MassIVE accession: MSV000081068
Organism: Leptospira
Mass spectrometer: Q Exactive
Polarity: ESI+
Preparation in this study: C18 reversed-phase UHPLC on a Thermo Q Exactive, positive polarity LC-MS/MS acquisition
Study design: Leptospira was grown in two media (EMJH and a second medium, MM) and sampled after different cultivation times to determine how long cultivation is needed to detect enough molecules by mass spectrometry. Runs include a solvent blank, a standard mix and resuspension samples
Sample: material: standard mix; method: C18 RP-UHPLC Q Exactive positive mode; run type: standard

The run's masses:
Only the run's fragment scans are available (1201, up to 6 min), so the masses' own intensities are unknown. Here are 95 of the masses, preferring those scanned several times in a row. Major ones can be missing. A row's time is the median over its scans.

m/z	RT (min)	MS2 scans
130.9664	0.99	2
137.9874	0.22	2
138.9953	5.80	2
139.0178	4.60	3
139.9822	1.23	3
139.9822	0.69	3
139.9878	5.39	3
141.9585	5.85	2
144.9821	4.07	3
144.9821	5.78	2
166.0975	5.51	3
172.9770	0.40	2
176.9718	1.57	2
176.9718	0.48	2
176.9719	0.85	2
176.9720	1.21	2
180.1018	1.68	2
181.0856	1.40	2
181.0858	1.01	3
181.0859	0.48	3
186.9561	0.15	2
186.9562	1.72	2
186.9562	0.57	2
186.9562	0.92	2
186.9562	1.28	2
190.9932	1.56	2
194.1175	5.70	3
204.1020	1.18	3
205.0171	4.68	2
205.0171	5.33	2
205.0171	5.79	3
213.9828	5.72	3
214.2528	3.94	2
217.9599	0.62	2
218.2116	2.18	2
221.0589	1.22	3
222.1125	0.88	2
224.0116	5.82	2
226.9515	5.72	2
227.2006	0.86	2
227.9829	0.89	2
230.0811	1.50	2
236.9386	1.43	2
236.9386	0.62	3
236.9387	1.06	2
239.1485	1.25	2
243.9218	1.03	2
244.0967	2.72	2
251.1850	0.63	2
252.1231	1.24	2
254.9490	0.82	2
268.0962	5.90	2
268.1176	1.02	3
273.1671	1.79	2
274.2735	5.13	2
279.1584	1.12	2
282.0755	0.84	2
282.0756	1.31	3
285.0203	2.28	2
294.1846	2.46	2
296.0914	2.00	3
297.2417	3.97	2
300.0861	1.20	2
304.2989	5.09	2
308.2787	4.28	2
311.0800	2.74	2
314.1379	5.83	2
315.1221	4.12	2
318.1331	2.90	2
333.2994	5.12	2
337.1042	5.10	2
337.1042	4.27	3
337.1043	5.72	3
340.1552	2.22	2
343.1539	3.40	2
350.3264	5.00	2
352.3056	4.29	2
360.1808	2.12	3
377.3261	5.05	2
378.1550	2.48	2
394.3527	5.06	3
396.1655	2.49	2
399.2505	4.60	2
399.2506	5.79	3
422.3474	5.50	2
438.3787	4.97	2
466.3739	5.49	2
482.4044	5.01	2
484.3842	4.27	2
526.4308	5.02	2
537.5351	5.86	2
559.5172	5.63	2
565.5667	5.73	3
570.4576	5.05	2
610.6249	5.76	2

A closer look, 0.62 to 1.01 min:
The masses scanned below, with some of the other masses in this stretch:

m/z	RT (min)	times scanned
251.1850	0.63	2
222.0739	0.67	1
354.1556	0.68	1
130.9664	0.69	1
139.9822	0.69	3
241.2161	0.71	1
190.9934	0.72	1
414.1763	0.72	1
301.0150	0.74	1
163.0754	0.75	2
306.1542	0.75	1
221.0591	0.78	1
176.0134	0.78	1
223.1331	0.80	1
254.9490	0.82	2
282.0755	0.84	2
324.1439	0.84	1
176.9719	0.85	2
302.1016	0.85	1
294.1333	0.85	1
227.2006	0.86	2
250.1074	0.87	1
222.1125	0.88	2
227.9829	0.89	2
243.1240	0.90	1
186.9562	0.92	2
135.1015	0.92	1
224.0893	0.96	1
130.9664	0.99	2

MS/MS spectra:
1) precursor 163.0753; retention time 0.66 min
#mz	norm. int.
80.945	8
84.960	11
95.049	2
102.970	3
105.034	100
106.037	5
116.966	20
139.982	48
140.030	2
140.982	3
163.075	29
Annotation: Ion formula C10H11O2+; adduct and structure open.
Assigned peaks: 163.075 C10H11O2+ precursor; 105.034 C7H5O+ (loss of C3H6O)

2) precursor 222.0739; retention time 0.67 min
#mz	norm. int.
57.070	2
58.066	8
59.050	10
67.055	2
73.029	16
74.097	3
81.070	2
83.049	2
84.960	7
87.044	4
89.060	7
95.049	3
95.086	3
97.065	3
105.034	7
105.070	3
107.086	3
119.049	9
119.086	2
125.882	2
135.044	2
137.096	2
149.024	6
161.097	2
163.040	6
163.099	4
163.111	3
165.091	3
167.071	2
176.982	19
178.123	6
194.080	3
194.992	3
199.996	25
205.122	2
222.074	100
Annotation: Mass differences fit CO to 194.080. By mass alone: 97.065 C6H9O+, 95.086 C7H11+, 89.060 C4H9O2+, 87.044 C4H7O2+, 83.049 C5H7O+, 81.070 C6H9+, 73.029 C3H5O2+, 67.055 C5H7+, 59.050 C3H7O+, 58.066 C3H8N+, 57.070 C4H9+.

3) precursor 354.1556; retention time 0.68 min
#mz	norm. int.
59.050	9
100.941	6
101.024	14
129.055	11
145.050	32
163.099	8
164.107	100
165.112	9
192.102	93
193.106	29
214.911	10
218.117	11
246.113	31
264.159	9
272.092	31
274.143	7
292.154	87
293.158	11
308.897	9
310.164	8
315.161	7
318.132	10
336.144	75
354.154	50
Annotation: Ion C17H24NO7+, likely [M+H]+ of C17H23NO7; structure open.
Assigned peaks: 354.154 C17H24NO7+ precursor; 336.144 C17H22NO6+ (loss of H2O); 318.132 C17H20NO5+ (loss of 2 H2O); 310.164 C16H24NO5+ (loss of CO2); 292.154 C16H22NO4+ (loss of CH2O3); 274.143 C16H20NO3+ (loss of CH4O4); 272.092 C15H14NO4+; 264.159 C15H22NO3+ (loss of C2H2O4); 246.113 C14H16NO3+ (loss of C3H8O4); 218.117 C13H16NO2+ (loss of C4H8O5); 192.102 C11H14NO2+ (loss of C6H10O5); 164.107 C10H14NO+ (loss of C7H10O6); 145.050 C6H9O4+; 129.055 C6H9O3+; 101.024 C4H5O3+; 59.050 C3H7O+

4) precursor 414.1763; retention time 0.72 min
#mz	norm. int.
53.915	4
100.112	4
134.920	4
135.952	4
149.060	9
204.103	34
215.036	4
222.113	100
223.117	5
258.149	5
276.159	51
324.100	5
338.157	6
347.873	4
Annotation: Ion C19H28NO9+, likely [M+H]+ of C19H27NO9; structure open.
Assigned peaks: 276.159 C16H22NO3+ (loss of C3H6O6); 258.149 C16H20NO2+ (loss of C3H8O7); 222.113 C12H16NO3+ (loss of C7H12O6); 149.060 C9H9O2+; 100.112 C6H14N+

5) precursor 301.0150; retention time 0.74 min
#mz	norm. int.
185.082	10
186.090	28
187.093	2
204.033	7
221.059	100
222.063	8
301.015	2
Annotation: Mass differences fit SO3 to 221.059. Formula candidates: C10H10ClN4O3S+, score 0.15.

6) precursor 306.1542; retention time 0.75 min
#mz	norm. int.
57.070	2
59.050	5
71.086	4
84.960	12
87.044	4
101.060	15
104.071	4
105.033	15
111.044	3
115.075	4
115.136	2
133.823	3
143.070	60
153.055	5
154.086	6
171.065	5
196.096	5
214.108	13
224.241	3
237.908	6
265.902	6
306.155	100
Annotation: Formula candidates: C13H24NO7+, score 0.59. If C13H24NO7+: fragment formulas: 214.108 C10H16NO4+, 196.096 C10H14NO3+, 171.065 C8H11O4+, 154.086 C8H12NO2+, 153.055 C8H9O3+, 143.070 C7H11O3+, 115.075 C6H11O2+, 111.044 C6H7O2+, 105.033 C7H5O+, 101.060 C5H9O2+, 87.044 C4H7O2+, 71.086 C5H11+, 59.050 C3H7O+.

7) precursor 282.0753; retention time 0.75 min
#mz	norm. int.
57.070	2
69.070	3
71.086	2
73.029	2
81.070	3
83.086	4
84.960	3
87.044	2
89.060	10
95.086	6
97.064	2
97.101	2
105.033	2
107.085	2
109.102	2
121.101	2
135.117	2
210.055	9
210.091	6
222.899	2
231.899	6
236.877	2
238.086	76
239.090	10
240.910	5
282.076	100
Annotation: Ion formula probably C16H12NO4+.
Assigned peaks: 282.076 C16H12NO4+ precursor; 238.086 C15H12NO2+ (loss of CO2); 210.091 C14H12NO+ (loss of C2O3); 210.055 C13H8NO2+ (loss of C3H4O2)

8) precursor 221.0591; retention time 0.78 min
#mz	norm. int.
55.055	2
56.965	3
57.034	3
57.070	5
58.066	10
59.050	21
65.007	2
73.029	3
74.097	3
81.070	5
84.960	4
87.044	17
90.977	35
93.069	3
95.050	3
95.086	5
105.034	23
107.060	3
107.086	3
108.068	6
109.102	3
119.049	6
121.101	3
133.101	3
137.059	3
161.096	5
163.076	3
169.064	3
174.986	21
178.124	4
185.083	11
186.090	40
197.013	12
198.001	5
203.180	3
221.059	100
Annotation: Ion formula probably C10H10ClN4+. The call may need more than this one scan.

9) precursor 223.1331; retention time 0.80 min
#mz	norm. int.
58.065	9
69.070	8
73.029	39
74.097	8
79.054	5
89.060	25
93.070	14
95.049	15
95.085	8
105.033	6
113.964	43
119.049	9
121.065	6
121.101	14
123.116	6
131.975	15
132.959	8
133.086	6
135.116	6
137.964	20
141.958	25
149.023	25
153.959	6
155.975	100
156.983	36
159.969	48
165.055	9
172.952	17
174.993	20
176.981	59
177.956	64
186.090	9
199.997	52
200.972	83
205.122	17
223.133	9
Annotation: Reads as inorganic or metal-containing ion.

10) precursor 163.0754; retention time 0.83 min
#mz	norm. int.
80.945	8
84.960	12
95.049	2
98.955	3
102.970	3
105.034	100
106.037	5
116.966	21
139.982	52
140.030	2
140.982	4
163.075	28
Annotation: Ion formula C10H11O2+; adduct and structure open.
Assigned peaks: 163.075 C10H11O2+ precursor; 105.034 C7H5O+ (loss of C3H6O)

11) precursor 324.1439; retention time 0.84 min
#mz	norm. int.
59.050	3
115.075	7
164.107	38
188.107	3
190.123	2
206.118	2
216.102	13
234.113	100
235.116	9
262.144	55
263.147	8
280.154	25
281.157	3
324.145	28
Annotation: Ion formula probably C16H22NO6+.
Assigned peaks: 324.145 C16H22NO6+ precursor; 280.154 C15H22NO4+ (loss of CO2); 262.144 C15H20NO3+ (loss of CH2O3); 234.113 C13H16NO3+ (loss of C3H6O3); 216.102 C13H14NO2+ (loss of C3H8O4); 164.107 C10H14NO+ (loss of C6H8O5); 115.075 C6H11O2+

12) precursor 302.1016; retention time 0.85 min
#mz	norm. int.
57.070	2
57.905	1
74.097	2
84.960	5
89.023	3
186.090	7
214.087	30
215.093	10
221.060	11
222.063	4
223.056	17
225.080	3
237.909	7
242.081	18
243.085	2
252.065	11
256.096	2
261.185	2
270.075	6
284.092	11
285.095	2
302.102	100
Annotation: Ion formula probably C16H16NO5+.
Assigned peaks: 302.102 C16H16NO5+ precursor; 284.092 C16H14NO4+ (loss of H2O); 270.075 C15H12NO4+ (loss of CH4O); 256.096 C15H14NO3+ (loss of CH2O2); 252.065 C15H10NO3+; 242.081 C14H12NO3+ (loss of C2H4O2); 225.080 C14H11NO2+•; 221.060 C15H9O2+; 215.093 C13H13NO2+•; 214.087 C13H12NO2+ (loss of C3H4O3); 89.023 C3H5O3+; 57.070 C4H9+

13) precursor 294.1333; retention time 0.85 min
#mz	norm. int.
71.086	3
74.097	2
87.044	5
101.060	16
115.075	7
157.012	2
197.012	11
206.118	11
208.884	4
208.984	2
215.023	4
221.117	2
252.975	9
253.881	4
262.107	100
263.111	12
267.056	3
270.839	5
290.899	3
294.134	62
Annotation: Ion C15H20NO5+, likely [M+H]+ of C15H19NO5; structure open.
Assigned peaks: 294.134 C15H20NO5+ precursor; 262.107 C14H16NO4+ (loss of CH4O); 206.118 C12H16NO2+ (loss of C3H4O3); 115.075 C6H11O2+ (loss of C9H9NO3); 101.060 C5H9O2+ (loss of C10H11NO3); 87.044 C4H7O2+

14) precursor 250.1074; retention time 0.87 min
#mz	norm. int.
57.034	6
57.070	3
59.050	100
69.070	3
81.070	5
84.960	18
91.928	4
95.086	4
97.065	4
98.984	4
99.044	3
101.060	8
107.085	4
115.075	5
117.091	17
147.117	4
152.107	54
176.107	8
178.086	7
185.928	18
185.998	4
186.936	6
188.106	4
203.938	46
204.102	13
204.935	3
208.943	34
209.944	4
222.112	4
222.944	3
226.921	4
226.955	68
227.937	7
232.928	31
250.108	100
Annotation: Ion formula probably C13H16NO4+.

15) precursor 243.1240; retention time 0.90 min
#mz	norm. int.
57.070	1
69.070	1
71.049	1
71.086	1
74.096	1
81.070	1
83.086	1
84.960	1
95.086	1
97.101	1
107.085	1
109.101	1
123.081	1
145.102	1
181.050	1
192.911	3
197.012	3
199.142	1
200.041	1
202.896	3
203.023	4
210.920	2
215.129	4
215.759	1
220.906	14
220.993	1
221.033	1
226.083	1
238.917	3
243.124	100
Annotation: Mass differences fit CO to 215.129. By mass alone: 107.085 C8H11+, 95.086 C7H11+, 83.086 C6H11+, 57.070 C4H9+.

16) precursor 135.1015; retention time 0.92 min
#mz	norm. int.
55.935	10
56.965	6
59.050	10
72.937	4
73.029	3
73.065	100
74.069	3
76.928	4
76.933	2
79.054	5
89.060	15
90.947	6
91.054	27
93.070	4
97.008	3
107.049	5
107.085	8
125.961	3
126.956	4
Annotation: Tentatively 2-(2-Ethoxyethoxy)ethanol, CCOCCOCCO (C6H14O3, [M+H]+). The call may need more than this one scan.
Assigned peaks: 89.060 C4H9O2+ (loss of C2H6O); 73.065 C4H9O+ (loss of C2H6O2); 59.050 C3H7O+ (loss of C3H8O2)
Possible structures for C6H14O3 [M+H]+ (probability): 2-(2-Ethoxyethoxy)ethanol, CCOCCOCCO, p=0.54; not listed, p=0.46

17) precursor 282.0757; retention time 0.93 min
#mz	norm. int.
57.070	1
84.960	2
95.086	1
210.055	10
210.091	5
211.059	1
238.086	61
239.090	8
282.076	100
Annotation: Ion C16H12NO4+, likely [M+H]+ of C16H11NO4; structure open.
Assigned peaks: 282.076 C16H12NO4+ precursor; 238.086 C15H12NO2+ (loss of CO2); 210.091 C14H12NO+ (loss of C2O3); 210.055 C13H8NO2+ (loss of C3H4O2)

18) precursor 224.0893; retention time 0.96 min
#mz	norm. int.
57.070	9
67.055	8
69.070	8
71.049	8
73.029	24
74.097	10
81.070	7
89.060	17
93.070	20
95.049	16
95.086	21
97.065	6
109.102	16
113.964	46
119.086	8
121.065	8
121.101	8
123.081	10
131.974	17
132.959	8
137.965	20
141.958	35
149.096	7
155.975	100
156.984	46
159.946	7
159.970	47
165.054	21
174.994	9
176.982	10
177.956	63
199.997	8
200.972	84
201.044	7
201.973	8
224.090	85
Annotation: By mass alone: 123.081 C8H11O+, 95.086 C7H11+, 93.070 C7H9+, 89.060 C4H9O2+, 81.070 C6H9+, 74.097 C4H12N+, 73.029 C3H5O2+, 71.049 C4H7O+, 69.070 C5H9+, 67.055 C5H7+, 57.070 C4H9+.

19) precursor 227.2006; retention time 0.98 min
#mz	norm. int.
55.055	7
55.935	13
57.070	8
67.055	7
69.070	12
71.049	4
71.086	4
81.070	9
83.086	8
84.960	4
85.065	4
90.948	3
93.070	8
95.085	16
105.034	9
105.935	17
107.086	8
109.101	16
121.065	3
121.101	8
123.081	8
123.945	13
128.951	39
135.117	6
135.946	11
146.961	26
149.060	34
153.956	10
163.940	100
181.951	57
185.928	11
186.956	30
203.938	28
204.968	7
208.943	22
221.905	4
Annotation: Ion formula probably C14H27O2+. The call may need more than this one scan. Much of the strong signal is not assigned to this ion.

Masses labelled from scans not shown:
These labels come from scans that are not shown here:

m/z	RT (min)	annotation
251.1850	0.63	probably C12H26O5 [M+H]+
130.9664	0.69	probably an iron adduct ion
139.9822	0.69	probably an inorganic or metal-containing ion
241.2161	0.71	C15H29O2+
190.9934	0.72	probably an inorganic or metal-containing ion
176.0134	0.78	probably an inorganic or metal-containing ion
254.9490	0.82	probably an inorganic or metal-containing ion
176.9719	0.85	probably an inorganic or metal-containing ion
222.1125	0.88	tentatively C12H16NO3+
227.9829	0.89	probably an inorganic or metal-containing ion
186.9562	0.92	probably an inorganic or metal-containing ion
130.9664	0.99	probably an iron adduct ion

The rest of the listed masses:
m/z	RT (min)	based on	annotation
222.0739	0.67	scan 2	not assigned
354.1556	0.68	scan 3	probably C17H23NO7 [M+H]+
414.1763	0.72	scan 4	probably C19H27NO9 [M+H]+
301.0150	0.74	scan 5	not assigned
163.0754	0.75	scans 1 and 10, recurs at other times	C10H11O2+ (perhaps background, or a peak's tail)
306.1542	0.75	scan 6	not assigned
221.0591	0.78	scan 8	tentatively C10H10ClN4+
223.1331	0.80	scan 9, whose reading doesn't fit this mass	not assigned
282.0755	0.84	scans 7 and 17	probably C16H11NO4 [M+H]+
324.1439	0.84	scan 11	tentatively C16H22NO6+
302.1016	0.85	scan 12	tentatively C16H16NO5+
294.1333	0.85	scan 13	probably C15H19NO5 [M+H]+
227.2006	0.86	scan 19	tentatively C14H27O2+ (the spectrum may be mixed)
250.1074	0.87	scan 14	tentatively C13H16NO4+
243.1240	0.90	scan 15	not assigned
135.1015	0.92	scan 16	tentatively 2-(2-Ethoxyethoxy)ethanol, C6H14O3 [M+H]+, usually a lab contaminant
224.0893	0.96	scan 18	not assigned